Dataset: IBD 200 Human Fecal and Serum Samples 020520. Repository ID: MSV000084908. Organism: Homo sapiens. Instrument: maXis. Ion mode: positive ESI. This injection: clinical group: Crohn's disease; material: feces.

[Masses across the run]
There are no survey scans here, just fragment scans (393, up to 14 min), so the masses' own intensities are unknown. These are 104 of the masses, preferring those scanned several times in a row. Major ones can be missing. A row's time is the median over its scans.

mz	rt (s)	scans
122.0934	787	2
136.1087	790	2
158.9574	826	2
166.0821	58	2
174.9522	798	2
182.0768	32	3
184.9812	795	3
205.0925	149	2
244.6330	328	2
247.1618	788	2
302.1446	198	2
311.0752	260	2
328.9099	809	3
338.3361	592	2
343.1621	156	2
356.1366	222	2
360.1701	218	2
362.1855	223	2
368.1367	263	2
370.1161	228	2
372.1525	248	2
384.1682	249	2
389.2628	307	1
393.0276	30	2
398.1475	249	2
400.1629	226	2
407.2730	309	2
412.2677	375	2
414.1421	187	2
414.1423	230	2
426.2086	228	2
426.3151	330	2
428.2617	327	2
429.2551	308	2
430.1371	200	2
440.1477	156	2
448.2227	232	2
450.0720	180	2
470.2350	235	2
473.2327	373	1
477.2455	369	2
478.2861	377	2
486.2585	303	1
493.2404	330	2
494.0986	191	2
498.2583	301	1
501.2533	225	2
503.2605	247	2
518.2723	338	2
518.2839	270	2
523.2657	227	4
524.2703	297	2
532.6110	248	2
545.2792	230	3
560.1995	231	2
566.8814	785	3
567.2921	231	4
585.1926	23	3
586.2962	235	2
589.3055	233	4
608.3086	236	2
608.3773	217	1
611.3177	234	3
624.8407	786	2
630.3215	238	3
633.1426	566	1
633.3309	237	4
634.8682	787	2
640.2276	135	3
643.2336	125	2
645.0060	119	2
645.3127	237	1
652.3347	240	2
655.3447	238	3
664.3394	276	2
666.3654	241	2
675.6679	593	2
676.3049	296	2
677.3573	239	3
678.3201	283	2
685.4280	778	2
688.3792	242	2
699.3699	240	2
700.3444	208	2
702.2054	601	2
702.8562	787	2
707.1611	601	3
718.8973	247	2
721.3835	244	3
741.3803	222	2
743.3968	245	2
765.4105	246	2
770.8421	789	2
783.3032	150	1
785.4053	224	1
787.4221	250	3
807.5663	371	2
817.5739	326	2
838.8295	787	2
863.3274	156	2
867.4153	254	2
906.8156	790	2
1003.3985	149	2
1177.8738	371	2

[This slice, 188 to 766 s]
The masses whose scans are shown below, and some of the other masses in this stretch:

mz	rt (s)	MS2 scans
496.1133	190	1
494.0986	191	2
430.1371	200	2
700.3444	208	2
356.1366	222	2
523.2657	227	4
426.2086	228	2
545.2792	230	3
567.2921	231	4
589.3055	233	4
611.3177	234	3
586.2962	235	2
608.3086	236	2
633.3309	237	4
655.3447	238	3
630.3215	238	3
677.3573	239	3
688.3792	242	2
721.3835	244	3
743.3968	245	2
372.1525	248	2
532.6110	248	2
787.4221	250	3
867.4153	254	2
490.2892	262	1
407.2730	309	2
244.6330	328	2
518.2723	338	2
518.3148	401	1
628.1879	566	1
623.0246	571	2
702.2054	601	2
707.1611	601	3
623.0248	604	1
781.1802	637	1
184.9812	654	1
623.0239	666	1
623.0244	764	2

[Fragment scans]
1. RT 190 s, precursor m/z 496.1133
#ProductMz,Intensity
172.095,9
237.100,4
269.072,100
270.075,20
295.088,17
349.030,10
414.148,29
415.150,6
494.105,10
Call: Ion formula probably C21H24N3O7S2+. What was isolated is the M+2 isotope of that ion.

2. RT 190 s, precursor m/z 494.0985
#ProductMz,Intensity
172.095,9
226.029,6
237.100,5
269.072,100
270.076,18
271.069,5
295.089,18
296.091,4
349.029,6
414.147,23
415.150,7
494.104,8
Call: Ion C21H24N3O7S2+, likely [M+H]+ of C21H23N3O7S2; structure open.
Assigned peaks: 414.147: C21H24N3O4S+ (SO3 lost); 494.104: precursor

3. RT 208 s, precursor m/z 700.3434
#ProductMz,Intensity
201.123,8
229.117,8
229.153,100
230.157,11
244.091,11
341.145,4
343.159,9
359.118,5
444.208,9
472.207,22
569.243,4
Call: Ion formula probably C30H50N7O12+.
Assigned peaks: 201.123: C9H17N2O3+; 229.153: C11H21N2O3+; 472.207: C19H30N5O9+; 569.243: C25H37N4O11+

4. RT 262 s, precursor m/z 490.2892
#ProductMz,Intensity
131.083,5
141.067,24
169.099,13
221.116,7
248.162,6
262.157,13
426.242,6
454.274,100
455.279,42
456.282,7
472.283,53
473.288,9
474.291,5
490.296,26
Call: Ion C24H41N3NaO6+, likely [M+Na]+ of C24H41N3O6; structure open. Another ion of the same compound would help confirm this.
Assigned peaks: 472.283: C24H39N3NaO5+ (H2O lost)

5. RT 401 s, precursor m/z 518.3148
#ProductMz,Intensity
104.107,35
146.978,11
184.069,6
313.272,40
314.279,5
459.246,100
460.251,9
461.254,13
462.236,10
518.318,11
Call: Likely the lipid LPC 16:0 (C24H50NO7P, [M+Na]+).
Assigned peaks: 104.107: C5H14NO+; 313.272: C19H37O3+; 459.246: C21H41NaO7P+ (C3H9N lost); 518.318: precursor

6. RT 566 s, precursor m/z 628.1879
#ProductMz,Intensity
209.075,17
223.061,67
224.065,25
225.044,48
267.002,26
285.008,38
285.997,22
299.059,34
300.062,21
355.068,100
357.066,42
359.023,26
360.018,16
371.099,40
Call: Reads as siloxane background ion.

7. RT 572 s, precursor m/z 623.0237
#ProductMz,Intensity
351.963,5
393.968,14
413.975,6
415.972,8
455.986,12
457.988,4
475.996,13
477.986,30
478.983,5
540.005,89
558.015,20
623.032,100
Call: Reads as inorganic or metal-containing ion.

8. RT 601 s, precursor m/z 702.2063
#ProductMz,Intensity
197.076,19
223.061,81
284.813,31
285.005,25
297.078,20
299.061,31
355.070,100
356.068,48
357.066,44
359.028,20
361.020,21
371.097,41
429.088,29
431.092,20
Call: Reads as siloxane background ion. A better scan would help confirm this.

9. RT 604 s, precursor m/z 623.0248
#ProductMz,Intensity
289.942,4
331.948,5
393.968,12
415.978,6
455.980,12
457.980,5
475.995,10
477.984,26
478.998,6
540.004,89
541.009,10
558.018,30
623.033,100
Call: Reads as inorganic or metal-containing ion.

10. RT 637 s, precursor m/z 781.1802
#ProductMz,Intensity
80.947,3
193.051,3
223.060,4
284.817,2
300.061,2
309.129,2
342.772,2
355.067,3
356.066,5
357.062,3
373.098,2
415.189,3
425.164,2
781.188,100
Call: Reads as siloxane background ion. A better scan would help confirm this.

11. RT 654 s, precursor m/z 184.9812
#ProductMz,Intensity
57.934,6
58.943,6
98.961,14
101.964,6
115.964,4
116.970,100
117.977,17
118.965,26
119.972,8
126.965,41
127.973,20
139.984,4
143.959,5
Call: Reads as inorganic or metal-containing ion.

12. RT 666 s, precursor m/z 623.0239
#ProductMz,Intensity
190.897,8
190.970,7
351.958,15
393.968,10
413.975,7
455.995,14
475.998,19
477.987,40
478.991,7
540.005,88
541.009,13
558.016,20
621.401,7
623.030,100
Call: Reads as inorganic or metal-containing ion.

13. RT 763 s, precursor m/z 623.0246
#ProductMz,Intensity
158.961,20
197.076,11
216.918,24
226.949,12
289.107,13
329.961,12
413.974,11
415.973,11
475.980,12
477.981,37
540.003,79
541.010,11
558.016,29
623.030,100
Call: Reads as inorganic or metal-containing ion. A better scan would help confirm this.

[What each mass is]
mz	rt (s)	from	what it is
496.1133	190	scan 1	perhaps an isotope peak of C21H24N3O7S2+
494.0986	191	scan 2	probably C21H23N3O7S2 [M+H]+
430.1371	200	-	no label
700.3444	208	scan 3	tentatively C30H50N7O12+
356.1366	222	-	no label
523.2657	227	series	likely an ethoxylated polymer, in a series 44.026 Da apart in neutral mass
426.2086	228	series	likely an ethoxylated polymer, in a series 44.026 Da apart in neutral mass
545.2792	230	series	likely an ethoxylated polymer, in a series 44.026 Da apart in neutral mass
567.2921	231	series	likely an ethoxylated polymer, in a series 44.026 Da apart in neutral mass
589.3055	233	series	likely an ethoxylated polymer, in a series 44.026 Da apart in neutral mass
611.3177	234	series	likely an ethoxylated polymer, in a series 44.026 Da apart in neutral mass
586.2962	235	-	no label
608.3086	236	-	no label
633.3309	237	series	likely an ethoxylated polymer, in a series 44.026 Da apart in neutral mass
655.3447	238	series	likely an ethoxylated polymer, in a series 44.026 Da apart in neutral mass
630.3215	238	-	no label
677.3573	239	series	likely an ethoxylated polymer, in a series 44.026 Da apart in neutral mass
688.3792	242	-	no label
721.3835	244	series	likely an ethoxylated polymer, in a series 44.026 Da apart in neutral mass
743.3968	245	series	likely an ethoxylated polymer, in a series 44.026 Da apart in neutral mass
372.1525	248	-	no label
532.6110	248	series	likely an ethoxylated polymer, in a series 44.026 Da apart in neutral mass
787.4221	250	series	likely an ethoxylated polymer, in a series 44.026 Da apart in neutral mass
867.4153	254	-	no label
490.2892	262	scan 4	probably C24H41N3O6 [M+Na]+
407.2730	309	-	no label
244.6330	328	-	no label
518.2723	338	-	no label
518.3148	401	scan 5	likely LPC 16:0, C24H50NO7P [M+Na]+
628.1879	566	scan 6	probably a siloxane background ion
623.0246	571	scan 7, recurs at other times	probably an inorganic or metal-containing ion (perhaps background, or a peak's tail)
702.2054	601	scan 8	probably a siloxane background ion
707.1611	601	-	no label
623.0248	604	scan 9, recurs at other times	probably an inorganic or metal-containing ion (perhaps background, or a peak's tail)
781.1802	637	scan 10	probably a siloxane background ion
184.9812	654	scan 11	probably an inorganic or metal-containing ion
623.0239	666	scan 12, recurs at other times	probably an inorganic or metal-containing ion (perhaps background, or a peak's tail)
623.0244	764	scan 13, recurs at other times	probably an inorganic or metal-containing ion (perhaps background, or a peak's tail)